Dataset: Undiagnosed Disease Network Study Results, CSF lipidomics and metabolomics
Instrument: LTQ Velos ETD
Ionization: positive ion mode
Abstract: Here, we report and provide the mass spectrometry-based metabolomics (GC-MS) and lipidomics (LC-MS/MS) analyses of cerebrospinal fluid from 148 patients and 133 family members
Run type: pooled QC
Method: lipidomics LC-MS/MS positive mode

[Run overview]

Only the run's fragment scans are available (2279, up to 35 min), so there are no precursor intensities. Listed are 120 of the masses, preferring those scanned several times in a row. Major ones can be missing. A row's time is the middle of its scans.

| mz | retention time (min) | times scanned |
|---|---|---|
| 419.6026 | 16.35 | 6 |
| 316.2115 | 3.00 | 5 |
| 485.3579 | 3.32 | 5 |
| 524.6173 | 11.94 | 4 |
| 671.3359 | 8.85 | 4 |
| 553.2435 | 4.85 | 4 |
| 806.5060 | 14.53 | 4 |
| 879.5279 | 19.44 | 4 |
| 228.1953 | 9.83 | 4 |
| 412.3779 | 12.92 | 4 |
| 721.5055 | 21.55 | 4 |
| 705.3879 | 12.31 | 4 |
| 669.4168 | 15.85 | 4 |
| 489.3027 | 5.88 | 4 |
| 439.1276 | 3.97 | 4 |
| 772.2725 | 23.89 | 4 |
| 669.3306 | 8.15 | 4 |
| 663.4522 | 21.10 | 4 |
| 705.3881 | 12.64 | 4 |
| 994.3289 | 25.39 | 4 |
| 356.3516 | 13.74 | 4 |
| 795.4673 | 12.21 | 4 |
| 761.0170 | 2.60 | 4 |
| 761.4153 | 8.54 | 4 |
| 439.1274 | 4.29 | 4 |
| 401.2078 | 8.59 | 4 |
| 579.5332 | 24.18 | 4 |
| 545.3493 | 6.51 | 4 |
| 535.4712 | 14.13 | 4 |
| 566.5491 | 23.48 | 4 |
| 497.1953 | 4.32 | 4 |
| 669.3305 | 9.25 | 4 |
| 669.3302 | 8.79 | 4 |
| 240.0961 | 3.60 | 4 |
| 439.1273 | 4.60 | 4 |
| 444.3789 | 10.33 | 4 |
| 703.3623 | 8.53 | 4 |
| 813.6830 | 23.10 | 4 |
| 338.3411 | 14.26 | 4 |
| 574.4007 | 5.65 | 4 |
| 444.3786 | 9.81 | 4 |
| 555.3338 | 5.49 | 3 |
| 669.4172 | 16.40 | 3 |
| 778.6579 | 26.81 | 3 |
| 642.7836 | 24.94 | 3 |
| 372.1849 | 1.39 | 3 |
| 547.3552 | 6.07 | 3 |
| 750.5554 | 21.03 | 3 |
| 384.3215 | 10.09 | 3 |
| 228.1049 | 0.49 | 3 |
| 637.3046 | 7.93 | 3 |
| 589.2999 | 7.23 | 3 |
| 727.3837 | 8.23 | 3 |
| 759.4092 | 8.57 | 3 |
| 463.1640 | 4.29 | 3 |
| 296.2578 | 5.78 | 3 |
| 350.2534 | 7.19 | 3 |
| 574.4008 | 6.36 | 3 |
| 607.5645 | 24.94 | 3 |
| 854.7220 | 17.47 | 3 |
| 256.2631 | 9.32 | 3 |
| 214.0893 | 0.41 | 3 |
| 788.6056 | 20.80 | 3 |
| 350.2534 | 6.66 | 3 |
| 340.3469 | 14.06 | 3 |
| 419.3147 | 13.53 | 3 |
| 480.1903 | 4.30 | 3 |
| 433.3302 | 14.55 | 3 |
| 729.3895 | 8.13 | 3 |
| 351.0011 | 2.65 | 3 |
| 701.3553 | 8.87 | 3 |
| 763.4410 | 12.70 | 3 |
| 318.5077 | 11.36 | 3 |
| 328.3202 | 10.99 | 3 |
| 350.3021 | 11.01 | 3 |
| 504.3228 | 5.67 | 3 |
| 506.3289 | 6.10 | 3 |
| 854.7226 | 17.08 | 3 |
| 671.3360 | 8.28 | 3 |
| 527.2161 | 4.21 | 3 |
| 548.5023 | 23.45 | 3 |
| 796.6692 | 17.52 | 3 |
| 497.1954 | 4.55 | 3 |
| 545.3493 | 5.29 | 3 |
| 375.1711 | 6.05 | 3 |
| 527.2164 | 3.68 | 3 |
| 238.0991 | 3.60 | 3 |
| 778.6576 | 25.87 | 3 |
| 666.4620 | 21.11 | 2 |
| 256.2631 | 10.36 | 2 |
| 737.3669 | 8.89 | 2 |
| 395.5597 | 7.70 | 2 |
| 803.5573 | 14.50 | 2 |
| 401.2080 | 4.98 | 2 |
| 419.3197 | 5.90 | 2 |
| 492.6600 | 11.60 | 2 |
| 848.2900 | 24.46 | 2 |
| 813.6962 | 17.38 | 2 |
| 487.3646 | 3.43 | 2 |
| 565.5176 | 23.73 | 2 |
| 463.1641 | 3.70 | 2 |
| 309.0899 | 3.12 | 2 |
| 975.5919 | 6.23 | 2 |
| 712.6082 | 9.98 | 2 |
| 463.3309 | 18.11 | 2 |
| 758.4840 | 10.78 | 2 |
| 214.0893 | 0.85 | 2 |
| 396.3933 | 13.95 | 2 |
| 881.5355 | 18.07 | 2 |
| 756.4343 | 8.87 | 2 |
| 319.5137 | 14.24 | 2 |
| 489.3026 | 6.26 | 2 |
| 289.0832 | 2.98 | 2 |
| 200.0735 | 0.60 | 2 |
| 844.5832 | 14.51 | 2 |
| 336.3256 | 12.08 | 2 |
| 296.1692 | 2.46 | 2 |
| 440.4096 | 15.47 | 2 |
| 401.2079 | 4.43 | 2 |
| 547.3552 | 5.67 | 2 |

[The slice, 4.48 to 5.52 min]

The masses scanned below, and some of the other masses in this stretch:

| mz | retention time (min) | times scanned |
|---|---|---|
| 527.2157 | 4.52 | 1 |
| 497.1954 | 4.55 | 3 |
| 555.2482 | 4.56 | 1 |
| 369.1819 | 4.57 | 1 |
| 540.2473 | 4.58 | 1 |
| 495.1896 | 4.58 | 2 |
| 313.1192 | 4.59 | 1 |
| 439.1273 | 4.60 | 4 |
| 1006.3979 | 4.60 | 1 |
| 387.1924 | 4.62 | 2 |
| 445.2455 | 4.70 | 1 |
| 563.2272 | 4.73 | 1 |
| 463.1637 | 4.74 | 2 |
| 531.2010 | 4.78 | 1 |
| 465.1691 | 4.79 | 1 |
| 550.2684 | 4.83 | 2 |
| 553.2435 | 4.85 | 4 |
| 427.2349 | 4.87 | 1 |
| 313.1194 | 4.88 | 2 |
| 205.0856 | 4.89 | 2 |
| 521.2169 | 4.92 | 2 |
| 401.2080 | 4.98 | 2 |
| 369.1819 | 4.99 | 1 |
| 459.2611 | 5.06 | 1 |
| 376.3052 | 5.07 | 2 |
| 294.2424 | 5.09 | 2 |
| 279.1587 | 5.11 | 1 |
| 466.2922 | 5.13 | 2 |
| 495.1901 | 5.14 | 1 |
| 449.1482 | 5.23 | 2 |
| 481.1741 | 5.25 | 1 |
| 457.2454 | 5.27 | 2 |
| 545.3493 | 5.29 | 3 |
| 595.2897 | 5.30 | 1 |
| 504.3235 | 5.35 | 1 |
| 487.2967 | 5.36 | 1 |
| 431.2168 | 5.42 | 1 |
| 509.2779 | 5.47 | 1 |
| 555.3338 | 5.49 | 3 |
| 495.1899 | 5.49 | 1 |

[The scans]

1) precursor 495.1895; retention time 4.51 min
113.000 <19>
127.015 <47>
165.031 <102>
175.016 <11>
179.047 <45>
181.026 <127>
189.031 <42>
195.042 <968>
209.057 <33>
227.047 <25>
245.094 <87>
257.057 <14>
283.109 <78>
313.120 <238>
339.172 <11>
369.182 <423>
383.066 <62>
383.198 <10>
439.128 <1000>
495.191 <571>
Neutral losses: C4H8 to 439.128. Ranked ion formulas (unconfirmed): C21H37O9P2+ 0.13. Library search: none.

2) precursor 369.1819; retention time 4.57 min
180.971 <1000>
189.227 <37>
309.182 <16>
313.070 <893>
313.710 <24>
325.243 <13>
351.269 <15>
Best ion formula, uncertain: C21H25N2O4+. This scan alone may not settle the call. Much of the strong signal is not assigned to this ion.

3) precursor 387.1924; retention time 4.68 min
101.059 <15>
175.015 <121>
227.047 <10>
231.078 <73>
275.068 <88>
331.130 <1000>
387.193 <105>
Best ion formula, uncertain: C21H27N2O5+. Another ion of the same compound would help confirm this.
Peak formulas, by exact mass: 231.078 C12H11N2O3+ | 275.068 C13H11N2O5+ | 331.130 C17H19N2O5+ loss of C4H8 | 387.193 precursor

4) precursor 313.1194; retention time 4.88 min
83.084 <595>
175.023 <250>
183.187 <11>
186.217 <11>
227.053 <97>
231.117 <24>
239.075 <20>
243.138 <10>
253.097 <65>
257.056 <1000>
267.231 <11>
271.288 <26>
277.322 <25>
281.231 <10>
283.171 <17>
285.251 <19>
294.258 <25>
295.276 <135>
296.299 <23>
Neutral losses: C4H8 to 257.056. By mass alone: 83.084 C6H11+. Formula: undetermined. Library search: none.

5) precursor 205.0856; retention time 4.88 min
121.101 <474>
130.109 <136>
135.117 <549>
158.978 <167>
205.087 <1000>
Best ion formula, uncertain: C12H13O3+. This scan alone may not settle the call.

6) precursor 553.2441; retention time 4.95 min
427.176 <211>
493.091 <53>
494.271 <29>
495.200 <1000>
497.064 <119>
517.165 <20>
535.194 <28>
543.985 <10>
Ranked ion formulas (unconfirmed): C31H37O9+ 0.24. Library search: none.

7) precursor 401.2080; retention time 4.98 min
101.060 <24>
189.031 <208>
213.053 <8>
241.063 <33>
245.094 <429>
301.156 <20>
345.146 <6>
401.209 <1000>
Ranked ion formulas (unconfirmed): C22H29N2O5+ 0.47; C20H34O6P+ 0.28. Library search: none.

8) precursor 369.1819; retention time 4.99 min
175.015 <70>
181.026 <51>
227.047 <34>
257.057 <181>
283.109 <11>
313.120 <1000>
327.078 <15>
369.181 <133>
Best ion formula, uncertain: C21H25N2O4+.
Peak formulas, by exact mass: 181.026 C7H5N2O4+ | 257.057 C13H9N2O4+ | 313.120 C17H17N2O4+ loss of C4H8 | 369.181 precursor

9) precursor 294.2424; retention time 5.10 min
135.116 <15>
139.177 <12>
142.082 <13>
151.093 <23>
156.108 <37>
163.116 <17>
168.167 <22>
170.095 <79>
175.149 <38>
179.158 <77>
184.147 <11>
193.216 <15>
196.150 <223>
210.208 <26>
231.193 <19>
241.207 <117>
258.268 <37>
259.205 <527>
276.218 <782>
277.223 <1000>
The ion is C18H32NO2+. This scan alone may not settle the call. Much of the strong signal is not assigned to this ion.

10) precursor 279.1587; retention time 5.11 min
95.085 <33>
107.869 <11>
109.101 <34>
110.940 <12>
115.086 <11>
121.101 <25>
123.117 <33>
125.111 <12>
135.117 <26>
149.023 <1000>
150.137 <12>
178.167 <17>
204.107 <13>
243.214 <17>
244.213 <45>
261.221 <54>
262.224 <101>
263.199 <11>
Tentatively Dibutyl phthalate, CCCCOC(=O)c1ccccc1C(=O)OCCCC or a related isomer (C16H22O4, [M+H]+). Class: Benzene and substituted derivatives.
Peak formulas, by exact mass: 149.023 C8H5O3+

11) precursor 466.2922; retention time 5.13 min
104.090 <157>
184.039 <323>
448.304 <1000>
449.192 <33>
The ion is C22H45NO7P+. This scan alone may not settle the call. Much of the strong signal is not assigned to this ion.

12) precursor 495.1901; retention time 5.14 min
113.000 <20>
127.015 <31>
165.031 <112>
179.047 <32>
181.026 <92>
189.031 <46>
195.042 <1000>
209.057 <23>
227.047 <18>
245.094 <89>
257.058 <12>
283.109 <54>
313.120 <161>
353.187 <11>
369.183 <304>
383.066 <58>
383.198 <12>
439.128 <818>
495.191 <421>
Neutral losses: C4H8 to 439.128. Ranked ion formulas (unconfirmed): C21H37O9P2+ 0.13. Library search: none.

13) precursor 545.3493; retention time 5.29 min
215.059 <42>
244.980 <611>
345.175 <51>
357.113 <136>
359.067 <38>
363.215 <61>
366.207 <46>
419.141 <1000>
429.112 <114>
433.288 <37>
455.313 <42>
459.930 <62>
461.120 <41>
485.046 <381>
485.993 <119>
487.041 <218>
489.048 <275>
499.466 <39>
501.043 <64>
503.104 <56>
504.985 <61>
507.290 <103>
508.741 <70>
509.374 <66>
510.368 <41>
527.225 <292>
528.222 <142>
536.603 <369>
Best ion formula, uncertain: C31H50N2O4P+. Another ion of the same compound would help confirm this. Much of the strong signal is not assigned to this ion.

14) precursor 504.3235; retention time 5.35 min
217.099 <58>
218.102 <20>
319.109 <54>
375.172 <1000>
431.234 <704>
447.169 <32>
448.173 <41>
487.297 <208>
Best ion formula, uncertain: C29H47NO4P+.
Peak formulas, by exact mass: 217.099 C10H18O3P+ | 319.109 C17H20O4P+ | 375.172 C21H28O4P+ | 431.234 C25H36O4P+ loss of C4H11N | 487.297 C29H44O4P+ loss of NH3
Possible structures for C29H43O4P [M+NH4]+ (probability): CC(C)(C)c1cc2c(c(C(C)(C)C)c1)OP(=O)(O)Oc1c(cc(C(C)(C)C)cc1C(C)(C)C)C2 (0.47) | other (0.53)

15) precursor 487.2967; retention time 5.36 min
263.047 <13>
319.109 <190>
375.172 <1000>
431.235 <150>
Tentatively CC(C)(C)c1cc2c(c(C(C)(C)C)c1)OP(=O)(O)Oc1c(cc(C(C)(C)C)cc1C(C)(C)C)C2 (C29H43O4P, [M+H]+). Class: Organic phosphoric acids and derivatives.
Peak formulas, by exact mass: 319.109 C17H20O4P+ | 375.172 C21H28O4P+ | 431.235 C25H36O4P+ loss of C4H8
Possible structures for C29H43O4P [M+H]+ (probability): CC(C)(C)c1cc2c(c(C(C)(C)C)c1)OP(=O)(O)Oc1c(cc(C(C)(C)C)cc1C(C)(C)C)C2 (0.54) | CC(C)(C)c1ccc2c(C(C)(C)C)c1Cc1c(C(C)(C)C)ccc(c1C(C)(C)C)OP(=O)(O)O2 (0.04) | COP1(=O)Oc2c(cc(C(C)(C)C)cc2C(C)(C)C)-c2cc(C(C)(C)C)cc(C(C)(C)C)c2O1 (0.04) | CC(C)(C)c1cc2c(c(C(C)(C)C)c1)Cc1c(cc(C(C)(C)C)cc1C(C)(C)C)OP(=O)(O)O2 (0.04) | other (0.34)

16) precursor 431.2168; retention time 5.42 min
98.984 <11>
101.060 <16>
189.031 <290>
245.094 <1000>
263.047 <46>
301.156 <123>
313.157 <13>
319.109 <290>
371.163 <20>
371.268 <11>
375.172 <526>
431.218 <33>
Ranked ion formulas (unconfirmed): C24H32KN4O+ 0.53. If right, neutral C24H32N4O, [M+K]+. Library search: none.

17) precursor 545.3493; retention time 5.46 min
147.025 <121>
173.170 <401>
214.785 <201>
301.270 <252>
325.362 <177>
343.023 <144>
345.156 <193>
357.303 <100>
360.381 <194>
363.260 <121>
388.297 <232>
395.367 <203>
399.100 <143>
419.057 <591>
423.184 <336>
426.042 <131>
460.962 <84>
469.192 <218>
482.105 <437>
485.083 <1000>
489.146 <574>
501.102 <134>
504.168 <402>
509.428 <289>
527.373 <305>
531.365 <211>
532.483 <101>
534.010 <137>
Best ion formula, uncertain: C31H50N2O4P+. Another ion of the same compound would help confirm this. Much of the strong signal is not assigned to this ion.

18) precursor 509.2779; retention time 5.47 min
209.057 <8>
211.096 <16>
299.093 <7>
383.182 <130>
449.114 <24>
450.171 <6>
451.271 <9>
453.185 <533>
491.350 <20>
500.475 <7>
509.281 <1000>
Best ion formula, uncertain: C29H43NaO4P+. Another ion of the same compound would help confirm this.

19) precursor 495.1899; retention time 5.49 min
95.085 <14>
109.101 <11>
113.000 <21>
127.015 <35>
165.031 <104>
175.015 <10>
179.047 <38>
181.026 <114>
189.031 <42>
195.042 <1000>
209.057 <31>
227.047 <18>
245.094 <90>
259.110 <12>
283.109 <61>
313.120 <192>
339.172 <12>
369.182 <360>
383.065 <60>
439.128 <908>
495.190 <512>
Neutral losses: C4H8 to 439.128. Ranked ion formulas (unconfirmed): C21H37O9P2+ 0.12. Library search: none.

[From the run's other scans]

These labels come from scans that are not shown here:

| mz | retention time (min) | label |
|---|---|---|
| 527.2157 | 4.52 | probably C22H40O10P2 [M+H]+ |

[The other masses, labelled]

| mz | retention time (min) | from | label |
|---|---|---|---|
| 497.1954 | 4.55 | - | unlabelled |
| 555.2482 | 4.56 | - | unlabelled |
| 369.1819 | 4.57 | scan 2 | tentatively C21H25N2O4+ (the spectrum may be mixed) |
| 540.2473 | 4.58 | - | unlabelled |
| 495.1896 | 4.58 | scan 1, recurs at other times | unlabelled (perhaps background, or a peak's tail) |
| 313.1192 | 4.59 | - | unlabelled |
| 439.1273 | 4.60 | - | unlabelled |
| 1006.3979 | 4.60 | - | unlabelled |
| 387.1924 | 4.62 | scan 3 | tentatively C21H27N2O5+ |
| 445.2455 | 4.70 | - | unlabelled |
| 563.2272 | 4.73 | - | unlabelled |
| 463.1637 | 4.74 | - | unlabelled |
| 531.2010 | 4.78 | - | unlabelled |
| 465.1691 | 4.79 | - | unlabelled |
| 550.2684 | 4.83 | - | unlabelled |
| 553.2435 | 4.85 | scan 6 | unlabelled |
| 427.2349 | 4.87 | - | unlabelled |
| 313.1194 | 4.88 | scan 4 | unlabelled |
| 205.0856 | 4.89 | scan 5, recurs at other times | tentatively C12H13O3+ (perhaps background, or a peak's tail) |
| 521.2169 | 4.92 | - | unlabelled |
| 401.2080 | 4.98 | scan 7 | unlabelled |
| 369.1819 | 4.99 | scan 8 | tentatively C21H25N2O4+ |
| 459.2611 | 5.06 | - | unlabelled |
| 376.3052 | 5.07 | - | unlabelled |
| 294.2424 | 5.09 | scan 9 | probably C18H32NO2+ (the spectrum may be mixed) |
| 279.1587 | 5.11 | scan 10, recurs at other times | tentatively Dibutyl phthalate or an isomer, C16H22O4 [M+H]+, usually a lab contaminant (perhaps background, or a peak's tail) |
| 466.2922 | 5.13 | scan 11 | probably C22H45NO7P+ (the spectrum may be mixed) |
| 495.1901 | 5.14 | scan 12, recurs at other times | unlabelled (perhaps background, or a peak's tail) |
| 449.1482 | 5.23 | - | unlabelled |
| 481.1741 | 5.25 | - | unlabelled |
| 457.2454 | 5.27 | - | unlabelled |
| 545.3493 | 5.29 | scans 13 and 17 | tentatively C31H50N2O4P+ (the spectrum may be mixed) |
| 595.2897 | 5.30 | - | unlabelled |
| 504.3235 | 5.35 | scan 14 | tentatively C29H47NO4P+ |
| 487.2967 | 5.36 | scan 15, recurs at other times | tentatively CC(C)(C)c1cc2c(c(C(C)(C)C)c1)OP(=O)(O)Oc1c(cc(C(C)(C)C)cc1C(C)(C)C)C2, C29H43O4P [M+H]+, usually a lab contaminant (perhaps background, or a peak's tail) |
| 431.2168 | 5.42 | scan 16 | unlabelled |
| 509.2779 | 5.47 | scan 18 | tentatively C29H43NaO4P+ |
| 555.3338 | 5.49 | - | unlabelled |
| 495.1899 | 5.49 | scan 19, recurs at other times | unlabelled (perhaps background, or a peak's tail) |